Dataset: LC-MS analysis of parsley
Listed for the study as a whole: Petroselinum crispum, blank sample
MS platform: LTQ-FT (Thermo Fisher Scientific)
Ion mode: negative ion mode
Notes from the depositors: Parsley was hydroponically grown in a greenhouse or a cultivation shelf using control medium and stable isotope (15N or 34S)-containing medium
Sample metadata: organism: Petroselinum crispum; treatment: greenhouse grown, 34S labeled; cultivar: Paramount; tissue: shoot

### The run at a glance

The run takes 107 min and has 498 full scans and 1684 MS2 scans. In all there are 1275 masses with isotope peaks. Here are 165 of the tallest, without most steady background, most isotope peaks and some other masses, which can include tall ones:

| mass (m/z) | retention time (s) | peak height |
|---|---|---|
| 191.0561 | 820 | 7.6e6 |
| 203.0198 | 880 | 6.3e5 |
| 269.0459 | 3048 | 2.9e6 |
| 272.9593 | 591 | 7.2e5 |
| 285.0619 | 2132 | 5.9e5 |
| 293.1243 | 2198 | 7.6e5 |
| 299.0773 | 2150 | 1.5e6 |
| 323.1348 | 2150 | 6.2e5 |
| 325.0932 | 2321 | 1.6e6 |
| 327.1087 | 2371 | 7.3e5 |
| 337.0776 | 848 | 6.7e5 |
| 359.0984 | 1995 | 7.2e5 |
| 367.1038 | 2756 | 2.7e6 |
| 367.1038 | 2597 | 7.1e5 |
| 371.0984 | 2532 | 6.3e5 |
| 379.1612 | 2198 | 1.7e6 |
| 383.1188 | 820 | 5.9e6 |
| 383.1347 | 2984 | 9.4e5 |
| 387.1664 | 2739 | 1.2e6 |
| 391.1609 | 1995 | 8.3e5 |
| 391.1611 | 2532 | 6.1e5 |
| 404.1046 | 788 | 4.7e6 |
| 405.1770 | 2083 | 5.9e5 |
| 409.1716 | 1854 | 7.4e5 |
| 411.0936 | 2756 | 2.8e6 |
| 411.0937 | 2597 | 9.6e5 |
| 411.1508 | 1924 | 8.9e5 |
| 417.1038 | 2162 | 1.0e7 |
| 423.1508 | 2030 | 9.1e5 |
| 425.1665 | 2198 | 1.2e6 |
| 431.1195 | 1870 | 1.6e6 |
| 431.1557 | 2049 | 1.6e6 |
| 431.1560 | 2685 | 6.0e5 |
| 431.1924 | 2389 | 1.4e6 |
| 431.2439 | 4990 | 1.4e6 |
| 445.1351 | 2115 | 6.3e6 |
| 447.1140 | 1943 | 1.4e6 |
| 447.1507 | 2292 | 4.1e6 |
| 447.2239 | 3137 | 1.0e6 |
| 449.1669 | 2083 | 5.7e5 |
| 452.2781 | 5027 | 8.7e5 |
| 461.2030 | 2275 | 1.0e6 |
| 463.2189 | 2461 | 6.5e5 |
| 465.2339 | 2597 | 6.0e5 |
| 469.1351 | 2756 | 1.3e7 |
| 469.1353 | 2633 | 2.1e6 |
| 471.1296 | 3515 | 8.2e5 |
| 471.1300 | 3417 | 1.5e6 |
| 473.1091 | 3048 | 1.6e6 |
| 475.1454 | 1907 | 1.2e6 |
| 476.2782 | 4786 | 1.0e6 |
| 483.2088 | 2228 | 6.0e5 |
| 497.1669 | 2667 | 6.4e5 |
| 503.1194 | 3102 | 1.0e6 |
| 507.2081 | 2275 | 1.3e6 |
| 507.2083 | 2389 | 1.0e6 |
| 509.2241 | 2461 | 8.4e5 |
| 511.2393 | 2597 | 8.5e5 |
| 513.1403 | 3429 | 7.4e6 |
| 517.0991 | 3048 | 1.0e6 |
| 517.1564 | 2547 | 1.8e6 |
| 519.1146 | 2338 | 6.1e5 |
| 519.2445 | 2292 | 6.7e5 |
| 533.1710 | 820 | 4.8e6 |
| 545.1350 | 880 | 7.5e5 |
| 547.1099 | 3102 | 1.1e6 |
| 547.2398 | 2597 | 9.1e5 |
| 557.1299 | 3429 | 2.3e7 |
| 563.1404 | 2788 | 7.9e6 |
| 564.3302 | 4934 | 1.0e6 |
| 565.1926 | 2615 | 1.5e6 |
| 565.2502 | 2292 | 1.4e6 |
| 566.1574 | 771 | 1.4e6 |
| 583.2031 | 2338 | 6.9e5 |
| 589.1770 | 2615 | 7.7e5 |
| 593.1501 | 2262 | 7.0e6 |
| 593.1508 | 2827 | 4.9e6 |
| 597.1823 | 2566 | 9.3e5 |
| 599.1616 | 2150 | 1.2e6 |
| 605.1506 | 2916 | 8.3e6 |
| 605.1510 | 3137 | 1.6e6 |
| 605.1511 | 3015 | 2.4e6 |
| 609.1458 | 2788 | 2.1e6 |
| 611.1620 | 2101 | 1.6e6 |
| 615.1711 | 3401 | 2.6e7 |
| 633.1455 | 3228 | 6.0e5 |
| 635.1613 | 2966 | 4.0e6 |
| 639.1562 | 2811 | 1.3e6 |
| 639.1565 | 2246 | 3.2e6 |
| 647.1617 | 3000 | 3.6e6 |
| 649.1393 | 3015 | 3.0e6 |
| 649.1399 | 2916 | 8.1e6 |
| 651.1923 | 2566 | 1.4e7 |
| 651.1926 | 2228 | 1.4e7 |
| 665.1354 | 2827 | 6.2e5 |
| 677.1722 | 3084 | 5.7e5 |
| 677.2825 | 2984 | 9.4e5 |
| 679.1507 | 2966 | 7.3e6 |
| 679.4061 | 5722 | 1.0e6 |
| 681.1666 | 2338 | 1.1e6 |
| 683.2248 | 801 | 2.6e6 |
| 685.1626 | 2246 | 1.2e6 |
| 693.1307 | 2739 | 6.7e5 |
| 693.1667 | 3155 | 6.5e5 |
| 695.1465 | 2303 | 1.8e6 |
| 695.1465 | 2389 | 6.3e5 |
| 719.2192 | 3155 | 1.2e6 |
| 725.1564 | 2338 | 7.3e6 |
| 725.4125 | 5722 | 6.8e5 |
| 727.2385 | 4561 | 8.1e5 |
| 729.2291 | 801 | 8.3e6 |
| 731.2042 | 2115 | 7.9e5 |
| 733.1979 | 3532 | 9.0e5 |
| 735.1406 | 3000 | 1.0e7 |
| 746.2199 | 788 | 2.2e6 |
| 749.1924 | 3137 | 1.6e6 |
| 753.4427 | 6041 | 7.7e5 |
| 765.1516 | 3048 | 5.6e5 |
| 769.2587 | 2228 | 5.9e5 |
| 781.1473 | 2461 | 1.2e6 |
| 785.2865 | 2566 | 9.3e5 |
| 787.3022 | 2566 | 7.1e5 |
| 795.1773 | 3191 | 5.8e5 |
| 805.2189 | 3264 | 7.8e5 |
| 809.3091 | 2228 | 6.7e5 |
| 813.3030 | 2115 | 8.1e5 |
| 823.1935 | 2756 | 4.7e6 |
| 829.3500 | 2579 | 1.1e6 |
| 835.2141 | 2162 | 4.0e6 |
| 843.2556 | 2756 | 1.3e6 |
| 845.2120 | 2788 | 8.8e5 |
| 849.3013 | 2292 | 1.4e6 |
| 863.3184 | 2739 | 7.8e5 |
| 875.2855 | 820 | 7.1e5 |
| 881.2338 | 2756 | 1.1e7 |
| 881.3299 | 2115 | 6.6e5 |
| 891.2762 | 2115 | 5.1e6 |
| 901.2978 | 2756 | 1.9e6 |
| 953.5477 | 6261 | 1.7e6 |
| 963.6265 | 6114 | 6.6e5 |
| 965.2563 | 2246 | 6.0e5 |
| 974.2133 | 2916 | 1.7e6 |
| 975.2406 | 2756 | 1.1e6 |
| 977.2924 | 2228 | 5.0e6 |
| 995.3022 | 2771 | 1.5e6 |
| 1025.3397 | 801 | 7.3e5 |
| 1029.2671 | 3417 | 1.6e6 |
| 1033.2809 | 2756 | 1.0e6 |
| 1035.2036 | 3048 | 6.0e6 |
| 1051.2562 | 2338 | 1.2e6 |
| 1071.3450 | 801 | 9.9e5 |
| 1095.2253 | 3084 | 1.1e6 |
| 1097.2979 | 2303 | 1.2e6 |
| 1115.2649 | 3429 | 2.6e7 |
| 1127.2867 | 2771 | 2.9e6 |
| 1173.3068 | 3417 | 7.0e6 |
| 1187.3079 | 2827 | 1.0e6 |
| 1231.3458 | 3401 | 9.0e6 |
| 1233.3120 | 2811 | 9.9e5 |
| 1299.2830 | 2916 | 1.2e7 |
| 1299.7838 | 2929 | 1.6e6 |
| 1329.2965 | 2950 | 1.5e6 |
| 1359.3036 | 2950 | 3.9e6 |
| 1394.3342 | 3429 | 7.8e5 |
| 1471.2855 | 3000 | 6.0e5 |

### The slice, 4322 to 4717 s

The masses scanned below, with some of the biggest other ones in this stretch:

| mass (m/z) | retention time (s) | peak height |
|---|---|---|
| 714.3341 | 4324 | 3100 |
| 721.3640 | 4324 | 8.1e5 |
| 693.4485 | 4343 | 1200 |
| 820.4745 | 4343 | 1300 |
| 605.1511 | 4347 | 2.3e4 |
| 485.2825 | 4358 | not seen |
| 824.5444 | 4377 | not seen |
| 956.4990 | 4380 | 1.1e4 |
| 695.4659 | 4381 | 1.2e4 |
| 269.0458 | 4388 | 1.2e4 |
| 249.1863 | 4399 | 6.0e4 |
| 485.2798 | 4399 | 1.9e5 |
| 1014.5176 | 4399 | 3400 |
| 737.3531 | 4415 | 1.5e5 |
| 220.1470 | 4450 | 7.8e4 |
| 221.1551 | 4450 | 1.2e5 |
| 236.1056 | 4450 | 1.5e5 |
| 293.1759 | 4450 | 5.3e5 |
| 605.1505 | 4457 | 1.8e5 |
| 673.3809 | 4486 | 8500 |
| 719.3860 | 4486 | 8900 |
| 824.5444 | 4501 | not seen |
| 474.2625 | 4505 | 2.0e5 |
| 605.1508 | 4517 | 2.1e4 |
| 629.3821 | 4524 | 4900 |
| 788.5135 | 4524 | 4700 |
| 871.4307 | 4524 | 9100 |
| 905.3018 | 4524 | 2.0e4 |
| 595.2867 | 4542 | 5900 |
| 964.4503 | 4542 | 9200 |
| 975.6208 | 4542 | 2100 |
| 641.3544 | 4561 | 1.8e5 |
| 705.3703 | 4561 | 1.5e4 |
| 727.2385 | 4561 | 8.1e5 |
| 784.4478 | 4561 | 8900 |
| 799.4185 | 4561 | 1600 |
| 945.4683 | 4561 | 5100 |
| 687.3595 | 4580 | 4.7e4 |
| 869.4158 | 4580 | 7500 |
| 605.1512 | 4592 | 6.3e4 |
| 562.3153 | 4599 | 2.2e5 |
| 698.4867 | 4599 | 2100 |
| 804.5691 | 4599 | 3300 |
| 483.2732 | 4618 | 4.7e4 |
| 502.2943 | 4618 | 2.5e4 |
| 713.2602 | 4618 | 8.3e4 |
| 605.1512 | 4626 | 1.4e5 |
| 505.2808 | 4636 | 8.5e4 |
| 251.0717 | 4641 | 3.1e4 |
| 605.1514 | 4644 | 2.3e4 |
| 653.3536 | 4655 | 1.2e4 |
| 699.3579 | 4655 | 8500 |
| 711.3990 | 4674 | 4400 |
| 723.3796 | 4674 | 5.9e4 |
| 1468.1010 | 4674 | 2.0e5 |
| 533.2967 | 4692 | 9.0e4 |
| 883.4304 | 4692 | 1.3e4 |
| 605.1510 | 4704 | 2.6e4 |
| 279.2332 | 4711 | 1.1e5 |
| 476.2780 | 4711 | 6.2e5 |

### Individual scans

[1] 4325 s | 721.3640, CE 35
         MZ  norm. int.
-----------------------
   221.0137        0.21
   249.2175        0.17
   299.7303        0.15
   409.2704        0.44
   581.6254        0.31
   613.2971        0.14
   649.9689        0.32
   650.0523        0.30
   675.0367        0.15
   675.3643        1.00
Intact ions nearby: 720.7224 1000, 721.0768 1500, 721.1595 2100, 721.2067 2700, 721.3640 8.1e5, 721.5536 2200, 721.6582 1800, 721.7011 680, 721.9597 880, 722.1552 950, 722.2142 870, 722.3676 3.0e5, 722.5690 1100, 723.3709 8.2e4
Tentative composition C34H57O16-. Some main peaks are unassigned, so the spectrum may be mixed.

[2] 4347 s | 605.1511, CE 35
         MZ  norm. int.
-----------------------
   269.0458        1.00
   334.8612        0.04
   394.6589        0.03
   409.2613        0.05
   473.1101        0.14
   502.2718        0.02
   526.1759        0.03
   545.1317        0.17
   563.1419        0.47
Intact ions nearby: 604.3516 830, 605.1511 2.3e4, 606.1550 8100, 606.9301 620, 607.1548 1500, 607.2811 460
The ion is C28H29O15-.

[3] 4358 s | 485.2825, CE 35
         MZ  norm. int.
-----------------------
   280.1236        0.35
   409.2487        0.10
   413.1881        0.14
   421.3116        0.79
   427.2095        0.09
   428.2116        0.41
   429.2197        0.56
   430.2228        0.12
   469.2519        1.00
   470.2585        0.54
Neutral losses: C4H8 to 429.2197. Tentative composition C29H42O4P-.
Possible structures for C29H43O4P [M-H]- (probability):
  CC(C)(C)c1cc2c(c(C(C)(C)C)c1)OP(=O)(O)Oc1c(cc(C(C)(C)C)cc1C(C)(C)C)C2 (17%)
  CC(C)(C)c1cc(C(c2cc(C(C)(C)C)c(O)c(C(C)(C)C)c2)=[P+]([O-])O)cc(C(C)(C)C)c1O (in silico) (4%)
  CC(C)(C)c1cc(C(C)(C)C)c2cc1Cc1cc(c(C(C)(C)C)cc1C(C)(C)C)OP(=O)(O)O2 (4%)
  CC(C)(C)c1c2ccc(c1C(C)(C)C)OP(=O)(O)Oc1ccc(c(C(C)(C)C)c1C(C)(C)C)C2 (3%)
  other (72%)

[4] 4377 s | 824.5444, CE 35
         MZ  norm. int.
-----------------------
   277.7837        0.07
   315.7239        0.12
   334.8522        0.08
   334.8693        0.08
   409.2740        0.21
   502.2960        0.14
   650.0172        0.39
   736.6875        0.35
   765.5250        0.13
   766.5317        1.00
Tentative composition C45H79NO10P-.

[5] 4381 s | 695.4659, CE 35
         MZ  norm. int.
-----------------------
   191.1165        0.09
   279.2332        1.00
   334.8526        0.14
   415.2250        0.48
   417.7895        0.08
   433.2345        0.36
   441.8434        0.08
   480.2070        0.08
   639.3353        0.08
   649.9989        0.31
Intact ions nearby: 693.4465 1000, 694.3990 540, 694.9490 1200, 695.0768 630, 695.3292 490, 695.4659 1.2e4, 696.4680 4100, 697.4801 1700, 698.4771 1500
The ion is C39H68O8P-.

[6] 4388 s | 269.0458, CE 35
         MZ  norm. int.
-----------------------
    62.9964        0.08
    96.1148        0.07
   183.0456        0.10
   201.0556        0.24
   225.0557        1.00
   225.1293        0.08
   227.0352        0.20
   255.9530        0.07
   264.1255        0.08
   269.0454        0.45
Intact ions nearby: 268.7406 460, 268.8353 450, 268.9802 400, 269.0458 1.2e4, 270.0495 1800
The ion is C15H9O5-.

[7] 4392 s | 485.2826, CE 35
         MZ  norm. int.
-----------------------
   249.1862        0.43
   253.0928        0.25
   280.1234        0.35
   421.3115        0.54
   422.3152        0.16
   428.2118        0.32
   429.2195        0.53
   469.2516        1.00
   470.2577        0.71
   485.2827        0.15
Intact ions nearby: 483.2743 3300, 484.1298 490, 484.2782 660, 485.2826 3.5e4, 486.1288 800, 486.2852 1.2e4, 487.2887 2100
Neutral losses: C4H8 to 429.2195. Tentative composition C29H42O4P-.
Possible structures for C29H43O4P [M-H]- (probability):
  CC(C)(C)c1cc2c(c(C(C)(C)C)c1)OP(=O)(O)Oc1c(cc(C(C)(C)C)cc1C(C)(C)C)C2 (17%)
  CC(C)(C)c1cc(C(c2cc(C(C)(C)C)c(O)c(C(C)(C)C)c2)=[P+]([O-])O)cc(C(C)(C)C)c1O (in silico) (4%)
  CC(C)(C)c1cc(C(C)(C)C)c2cc1Cc1cc(c(C(C)(C)C)cc1C(C)(C)C)OP(=O)(O)O2 (4%)
  CC(C)(C)c1c2ccc(c1C(C)(C)C)OP(=O)(O)Oc1ccc(c(C(C)(C)C)c1C(C)(C)C)C2 (3%)
  other (72%)

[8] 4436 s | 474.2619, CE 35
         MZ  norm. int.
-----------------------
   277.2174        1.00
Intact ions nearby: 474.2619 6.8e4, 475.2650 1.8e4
Level 3: LPE 18:3 | C23H42NO7P | [M-H]-. The chain is known only by its carbons and double bonds.

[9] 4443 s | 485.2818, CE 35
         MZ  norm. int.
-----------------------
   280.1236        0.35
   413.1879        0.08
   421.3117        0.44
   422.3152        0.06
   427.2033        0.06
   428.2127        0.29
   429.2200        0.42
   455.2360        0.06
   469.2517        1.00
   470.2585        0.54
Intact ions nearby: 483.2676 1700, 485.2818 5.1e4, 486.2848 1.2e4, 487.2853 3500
Neutral losses: C4H8 to 429.2200. Tentative composition C29H42O4P-.
Possible structures for C29H43O4P [M-H]- (probability):
  CC(C)(C)c1cc2c(c(C(C)(C)C)c1)OP(=O)(O)Oc1c(cc(C(C)(C)C)cc1C(C)(C)C)C2 (17%)
  CC(C)(C)c1cc(C(c2cc(C(C)(C)C)c(O)c(C(C)(C)C)c2)=[P+]([O-])O)cc(C(C)(C)C)c1O (in silico) (4%)
  CC(C)(C)c1cc(C(C)(C)C)c2cc1Cc1cc(c(C(C)(C)C)cc1C(C)(C)C)OP(=O)(O)O2 (4%)
  CC(C)(C)c1c2ccc(c1C(C)(C)C)OP(=O)(O)Oc1ccc(c(C(C)(C)C)c1C(C)(C)C)C2 (3%)
  other (72%)

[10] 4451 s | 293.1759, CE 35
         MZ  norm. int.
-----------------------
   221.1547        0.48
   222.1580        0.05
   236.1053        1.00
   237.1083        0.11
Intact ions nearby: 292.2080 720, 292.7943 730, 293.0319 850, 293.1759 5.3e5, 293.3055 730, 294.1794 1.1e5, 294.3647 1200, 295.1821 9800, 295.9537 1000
C17H25O4-; most likely C17H26O4 as [M-H]-. No structure assigned.

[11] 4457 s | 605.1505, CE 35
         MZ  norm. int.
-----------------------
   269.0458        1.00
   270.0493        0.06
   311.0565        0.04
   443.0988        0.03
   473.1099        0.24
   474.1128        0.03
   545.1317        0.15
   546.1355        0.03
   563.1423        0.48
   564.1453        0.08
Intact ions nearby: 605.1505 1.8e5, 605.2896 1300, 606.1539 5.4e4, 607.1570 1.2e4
The ion is C28H29O15-.

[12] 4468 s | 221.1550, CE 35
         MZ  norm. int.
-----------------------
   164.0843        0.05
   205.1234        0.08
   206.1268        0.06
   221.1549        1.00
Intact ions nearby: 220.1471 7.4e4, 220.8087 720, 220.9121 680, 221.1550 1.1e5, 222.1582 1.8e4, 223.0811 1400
This mass peaks at the same time as that of scan 10, whose fragments include this mass, so it may be a piece formed before the scan. From this scan alone: C14H21O2-; most likely C14H22O2 as [M-H]-. No structure assigned. Class: Benzene and substituted derivatives.
Possible structures for C14H22O2 [M-H]- (probability):
  2,5-Di-tert-butylhydroquinone, CC(C)(C)c1cc(O)c(C(C)(C)C)cc1O (33%)
  2,6-Di-tert-butylhydroquinone, CC(C)(C)c1cc(O)cc(C(C)(C)C)c1O (21%)
  3,5-ditert-butylbenzene-1,2-diol, CC(C)(C)c1cc(O)c(O)c(C(C)(C)C)c1 (5%)
  other (41%)

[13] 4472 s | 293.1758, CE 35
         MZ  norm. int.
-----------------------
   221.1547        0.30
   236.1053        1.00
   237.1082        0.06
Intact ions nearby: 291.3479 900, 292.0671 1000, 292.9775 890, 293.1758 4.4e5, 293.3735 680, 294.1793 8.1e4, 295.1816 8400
C17H25O4-; most likely C17H26O4 as [M-H]-. No structure assigned.

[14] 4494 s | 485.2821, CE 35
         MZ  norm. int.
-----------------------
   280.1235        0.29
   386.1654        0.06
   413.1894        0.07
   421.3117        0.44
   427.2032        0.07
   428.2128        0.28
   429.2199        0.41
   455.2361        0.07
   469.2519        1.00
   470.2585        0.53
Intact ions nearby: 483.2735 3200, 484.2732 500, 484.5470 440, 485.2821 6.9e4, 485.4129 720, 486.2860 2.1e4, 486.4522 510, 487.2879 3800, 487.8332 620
Neutral losses: C4H8 to 429.2199. Tentative composition C29H42O4P-.
Possible structures for C29H43O4P [M-H]- (probability):
  CC(C)(C)c1cc2c(c(C(C)(C)C)c1)OP(=O)(O)Oc1c(cc(C(C)(C)C)cc1C(C)(C)C)C2 (17%)
  CC(C)(C)c1cc(C(c2cc(C(C)(C)C)c(O)c(C(C)(C)C)c2)=[P+]([O-])O)cc(C(C)(C)C)c1O (in silico) (4%)
  CC(C)(C)c1cc(C(C)(C)C)c2cc1Cc1cc(c(C(C)(C)C)cc1C(C)(C)C)OP(=O)(O)O2 (4%)
  CC(C)(C)c1c2ccc(c1C(C)(C)C)OP(=O)(O)Oc1ccc(c(C(C)(C)C)c1C(C)(C)C)C2 (3%)
  other (72%)

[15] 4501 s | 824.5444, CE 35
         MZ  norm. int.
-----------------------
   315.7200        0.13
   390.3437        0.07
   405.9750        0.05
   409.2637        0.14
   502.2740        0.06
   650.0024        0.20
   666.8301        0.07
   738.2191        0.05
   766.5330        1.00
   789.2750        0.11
Tentative composition C45H79NO10P-.

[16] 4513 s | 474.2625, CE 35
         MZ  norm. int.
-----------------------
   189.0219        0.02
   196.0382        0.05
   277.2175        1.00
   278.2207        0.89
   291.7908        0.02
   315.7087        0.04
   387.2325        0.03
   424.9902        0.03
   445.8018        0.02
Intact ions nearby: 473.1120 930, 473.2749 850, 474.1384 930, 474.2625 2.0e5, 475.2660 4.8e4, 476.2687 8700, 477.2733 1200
Fragments are those of a lysophosphatidylethanolamine. Mass fits LPE 18:3, C23H42NO7P, as [M-H]-.

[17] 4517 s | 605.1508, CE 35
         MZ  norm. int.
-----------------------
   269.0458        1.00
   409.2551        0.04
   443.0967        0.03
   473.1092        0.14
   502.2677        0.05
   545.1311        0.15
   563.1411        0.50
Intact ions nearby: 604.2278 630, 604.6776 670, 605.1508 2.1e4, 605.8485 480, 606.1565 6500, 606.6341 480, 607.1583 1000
The ion is C28H29O15-.

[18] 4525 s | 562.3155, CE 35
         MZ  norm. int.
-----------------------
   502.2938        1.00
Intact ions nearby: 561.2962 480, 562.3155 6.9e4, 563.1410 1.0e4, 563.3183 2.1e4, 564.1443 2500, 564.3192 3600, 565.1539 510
Neutral losses: C2H4O2 to 502.2938. Tentative composition C27H49NO9P-. This scan alone may not settle the call.

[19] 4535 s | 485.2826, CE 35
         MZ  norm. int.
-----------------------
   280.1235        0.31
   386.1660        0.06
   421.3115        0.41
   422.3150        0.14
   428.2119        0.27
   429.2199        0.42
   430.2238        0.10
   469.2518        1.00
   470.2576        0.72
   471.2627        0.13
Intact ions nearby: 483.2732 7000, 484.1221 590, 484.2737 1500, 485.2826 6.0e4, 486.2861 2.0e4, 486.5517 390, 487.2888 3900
Neutral losses: C4H8 to 429.2199. Formula candidates: C29H42O4P-, score 0.59. Top candidate: [M-H]- of C29H43O4P.

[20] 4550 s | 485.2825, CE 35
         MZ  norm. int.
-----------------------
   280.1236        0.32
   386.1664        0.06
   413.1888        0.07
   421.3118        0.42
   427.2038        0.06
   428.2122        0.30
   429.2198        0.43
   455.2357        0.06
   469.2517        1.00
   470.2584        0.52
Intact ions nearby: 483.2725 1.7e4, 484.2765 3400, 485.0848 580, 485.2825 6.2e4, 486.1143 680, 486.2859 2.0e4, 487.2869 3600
Neutral losses: C4H8 to 429.2198. Tentative composition C29H42O4P-.
Possible structures for C29H43O4P [M-H]- (probability):
  CC(C)(C)c1cc2c(c(C(C)(C)C)c1)OP(=O)(O)Oc1c(cc(C(C)(C)C)cc1C(C)(C)C)C2 (17%)
  CC(C)(C)c1cc(C(c2cc(C(C)(C)C)c(O)c(C(C)(C)C)c2)=[P+]([O-])O)cc(C(C)(C)C)c1O (in silico) (4%)
  CC(C)(C)c1cc(C(C)(C)C)c2cc1Cc1cc(c(C(C)(C)C)cc1C(C)(C)C)OP(=O)(O)O2 (4%)
  CC(C)(C)c1c2ccc(c1C(C)(C)C)OP(=O)(O)Oc1ccc(c(C(C)(C)C)c1C(C)(C)C)C2 (3%)
  other (72%)

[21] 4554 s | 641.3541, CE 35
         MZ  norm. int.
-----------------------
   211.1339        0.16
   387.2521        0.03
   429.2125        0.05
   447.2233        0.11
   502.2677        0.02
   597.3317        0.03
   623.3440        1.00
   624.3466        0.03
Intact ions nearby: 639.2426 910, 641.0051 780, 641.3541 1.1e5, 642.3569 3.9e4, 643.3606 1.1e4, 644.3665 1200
Neutral losses: H2O to 623.3440. Formula candidates: C40H47F2N2O3-, score 0.90; C34H49N4O8-, score 0.10. Top candidate: [M-H]- of C40H48F2N2O3.

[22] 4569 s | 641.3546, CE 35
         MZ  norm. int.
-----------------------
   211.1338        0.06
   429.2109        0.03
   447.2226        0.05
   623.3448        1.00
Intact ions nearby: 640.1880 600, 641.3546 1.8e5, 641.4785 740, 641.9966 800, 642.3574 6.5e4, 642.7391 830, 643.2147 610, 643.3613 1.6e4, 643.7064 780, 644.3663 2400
Formula only (level 4): C33H54O12, [M-H]-.

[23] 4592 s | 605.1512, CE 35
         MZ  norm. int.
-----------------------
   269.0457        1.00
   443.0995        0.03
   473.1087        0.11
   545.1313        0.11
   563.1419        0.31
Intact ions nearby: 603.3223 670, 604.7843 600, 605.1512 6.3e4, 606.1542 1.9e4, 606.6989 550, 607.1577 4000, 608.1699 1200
The ion is C28H29O15-.

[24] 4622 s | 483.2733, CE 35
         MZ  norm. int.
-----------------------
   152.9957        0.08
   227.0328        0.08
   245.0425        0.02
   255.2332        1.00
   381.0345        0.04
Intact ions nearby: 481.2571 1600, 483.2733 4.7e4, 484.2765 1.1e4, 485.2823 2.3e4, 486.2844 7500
Level 3: LPG 16:0 | C22H45O9P | [M-H]-. The spectrum gives chain length, not branching or attachment site.

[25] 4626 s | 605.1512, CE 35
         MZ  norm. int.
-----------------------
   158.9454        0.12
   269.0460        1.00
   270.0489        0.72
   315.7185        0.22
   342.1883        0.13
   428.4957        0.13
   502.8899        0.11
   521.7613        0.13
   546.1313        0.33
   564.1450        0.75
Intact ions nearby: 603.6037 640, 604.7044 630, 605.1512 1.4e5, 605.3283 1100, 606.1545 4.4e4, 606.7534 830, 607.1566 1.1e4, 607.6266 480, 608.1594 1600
The ion is C28H29O15-.

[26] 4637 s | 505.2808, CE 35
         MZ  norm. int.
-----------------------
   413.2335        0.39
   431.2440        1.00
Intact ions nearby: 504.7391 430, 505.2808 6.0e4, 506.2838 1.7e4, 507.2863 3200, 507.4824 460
The ion is C28H41O8-.

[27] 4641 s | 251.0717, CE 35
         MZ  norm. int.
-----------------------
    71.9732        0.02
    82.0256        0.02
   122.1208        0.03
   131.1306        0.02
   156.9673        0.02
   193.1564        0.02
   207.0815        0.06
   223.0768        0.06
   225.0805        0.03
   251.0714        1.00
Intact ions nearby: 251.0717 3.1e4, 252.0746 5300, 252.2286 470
Neutral losses: CO to 223.0768, CO2 to 207.0815. Tentative composition C16H11O3-.

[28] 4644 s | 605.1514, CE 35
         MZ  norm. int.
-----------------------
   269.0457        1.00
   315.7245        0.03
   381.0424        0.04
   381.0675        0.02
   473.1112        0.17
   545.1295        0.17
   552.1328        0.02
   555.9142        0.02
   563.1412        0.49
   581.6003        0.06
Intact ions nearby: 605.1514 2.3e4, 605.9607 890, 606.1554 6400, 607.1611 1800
The ion is C28H29O15-.

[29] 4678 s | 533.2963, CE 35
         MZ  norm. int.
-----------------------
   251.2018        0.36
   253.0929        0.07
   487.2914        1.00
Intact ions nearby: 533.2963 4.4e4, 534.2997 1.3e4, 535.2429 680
The ion is C26H45O11-.

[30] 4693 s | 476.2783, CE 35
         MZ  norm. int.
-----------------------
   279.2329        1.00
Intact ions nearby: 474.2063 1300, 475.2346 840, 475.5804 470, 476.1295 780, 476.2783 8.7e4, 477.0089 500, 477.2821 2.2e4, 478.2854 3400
C23H43NO7P-; most likely C23H44NO7P as [M-H]-. No structure assigned. Class: Glycerophospholipids.

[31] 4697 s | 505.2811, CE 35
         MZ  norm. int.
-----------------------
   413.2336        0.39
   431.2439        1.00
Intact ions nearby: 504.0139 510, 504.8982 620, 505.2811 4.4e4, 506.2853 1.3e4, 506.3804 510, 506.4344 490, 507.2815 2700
The ion is C28H41O8-.

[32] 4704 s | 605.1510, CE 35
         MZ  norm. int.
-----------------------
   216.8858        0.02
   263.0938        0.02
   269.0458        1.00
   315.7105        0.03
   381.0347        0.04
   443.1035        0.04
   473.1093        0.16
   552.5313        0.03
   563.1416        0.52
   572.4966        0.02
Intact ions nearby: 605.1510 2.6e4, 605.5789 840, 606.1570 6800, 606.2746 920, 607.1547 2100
C28H29O15-; most likely C28H30O15 as [M-H]-. No structure assigned.
Possible structures for C28H30O15 [M-H]- (probability):
  6''-Acetylapiin, CC(=O)OCC1OC(Oc2cc(O)c3c(=O)cc(-c4ccc(O)cc4)oc3c2)C(OC2OCC(O)(CO)C2O)C(O)C1O (15%)
  other (85%)

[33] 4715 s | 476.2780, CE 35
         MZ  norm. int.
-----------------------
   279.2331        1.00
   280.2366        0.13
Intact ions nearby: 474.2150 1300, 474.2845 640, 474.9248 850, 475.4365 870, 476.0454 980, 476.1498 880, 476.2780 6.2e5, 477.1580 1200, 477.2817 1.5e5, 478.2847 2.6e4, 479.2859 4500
C23H43NO7P-; most likely C23H44NO7P as [M-H]-. No structure assigned.

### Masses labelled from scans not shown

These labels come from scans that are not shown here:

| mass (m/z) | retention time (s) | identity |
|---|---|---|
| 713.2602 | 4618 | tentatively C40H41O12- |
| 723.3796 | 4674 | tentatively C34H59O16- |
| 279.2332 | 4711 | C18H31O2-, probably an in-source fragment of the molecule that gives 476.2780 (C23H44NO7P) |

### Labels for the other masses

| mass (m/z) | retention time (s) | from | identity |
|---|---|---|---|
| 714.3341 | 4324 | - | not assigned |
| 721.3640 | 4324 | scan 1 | tentatively C34H57O16- (the spectrum may be mixed) |
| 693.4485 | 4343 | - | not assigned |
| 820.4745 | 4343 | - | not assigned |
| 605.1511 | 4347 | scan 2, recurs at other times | C28H29O15- (perhaps background, or a peak's tail) |
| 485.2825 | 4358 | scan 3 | tentatively C29H42O4P- (not in the survey scan, so doubtful) |
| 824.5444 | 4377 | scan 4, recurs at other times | tentatively C45H79NO10P- (not in the survey scan, so doubtful) (perhaps background, or a peak's tail) |
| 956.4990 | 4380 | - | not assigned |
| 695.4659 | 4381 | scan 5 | C39H68O8P- |
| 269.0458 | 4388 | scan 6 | C15H9O5- |
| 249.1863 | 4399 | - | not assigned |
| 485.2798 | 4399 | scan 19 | not assigned |
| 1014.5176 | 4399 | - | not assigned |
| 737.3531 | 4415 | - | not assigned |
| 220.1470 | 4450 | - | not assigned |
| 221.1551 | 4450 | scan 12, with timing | C14H21O2-, probably an in-source fragment of the molecule that gives 293.1759 (C17H26O4) |
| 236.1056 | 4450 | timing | probably an in-source fragment of the molecule that gives 293.1759 (C17H26O4) |
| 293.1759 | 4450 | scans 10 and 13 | probably C17H26O4 [M-H]- |
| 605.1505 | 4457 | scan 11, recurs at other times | C28H29O15- (perhaps background, or a peak's tail) |
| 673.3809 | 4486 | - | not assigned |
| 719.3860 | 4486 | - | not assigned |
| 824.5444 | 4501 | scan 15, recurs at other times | tentatively C45H79NO10P- (not in the survey scan, so doubtful) (perhaps background, or a peak's tail) |
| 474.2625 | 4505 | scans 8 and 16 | LPE 18:3, C23H42NO7P [M-H]- |
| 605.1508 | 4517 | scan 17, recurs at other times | C28H29O15- (perhaps background, or a peak's tail) |
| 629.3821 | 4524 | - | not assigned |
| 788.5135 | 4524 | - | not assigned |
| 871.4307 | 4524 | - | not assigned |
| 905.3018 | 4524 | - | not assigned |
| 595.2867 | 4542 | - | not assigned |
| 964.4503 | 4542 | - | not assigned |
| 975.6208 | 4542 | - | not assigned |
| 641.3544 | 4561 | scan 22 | probably C33H54O12 [M-H]- |
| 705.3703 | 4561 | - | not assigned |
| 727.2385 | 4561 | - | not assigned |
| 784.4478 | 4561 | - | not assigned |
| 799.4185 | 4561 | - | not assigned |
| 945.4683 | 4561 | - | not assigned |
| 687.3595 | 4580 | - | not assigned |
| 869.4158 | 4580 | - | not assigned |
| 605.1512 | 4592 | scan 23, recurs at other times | C28H29O15- (perhaps background, or a peak's tail) |
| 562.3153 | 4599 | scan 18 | tentatively C27H49NO9P- |
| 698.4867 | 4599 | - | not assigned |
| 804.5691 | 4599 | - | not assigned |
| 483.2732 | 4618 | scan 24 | LPG 16:0, C22H45O9P [M-H]- |
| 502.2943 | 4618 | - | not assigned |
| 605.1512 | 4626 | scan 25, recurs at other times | probably C28H29O15- (perhaps background, or a peak's tail) |
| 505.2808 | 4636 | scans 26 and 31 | C28H41O8- |
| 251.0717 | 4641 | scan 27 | tentatively C16H11O3- |
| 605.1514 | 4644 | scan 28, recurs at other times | C28H29O15- (perhaps background, or a peak's tail) |
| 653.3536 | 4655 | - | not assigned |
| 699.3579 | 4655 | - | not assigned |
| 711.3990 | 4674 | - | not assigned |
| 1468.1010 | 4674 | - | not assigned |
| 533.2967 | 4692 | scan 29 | C26H45O11- |
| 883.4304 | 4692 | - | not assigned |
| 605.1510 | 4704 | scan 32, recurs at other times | probably C28H30O15 [M-H]- (perhaps background, or a peak's tail) |
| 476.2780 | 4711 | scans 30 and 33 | probably C23H44NO7P [M-H]- |

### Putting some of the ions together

- At 4450 s, 3 masses probably come from one molecule, C17H26O4: 293.1759 [M-H]-, 221.1551 fragment and 236.1056 fragment.
- At 4711 s, 2 masses probably come from one molecule, C23H44NO7P: 476.2780 [M-H]- and 279.2332 fragment.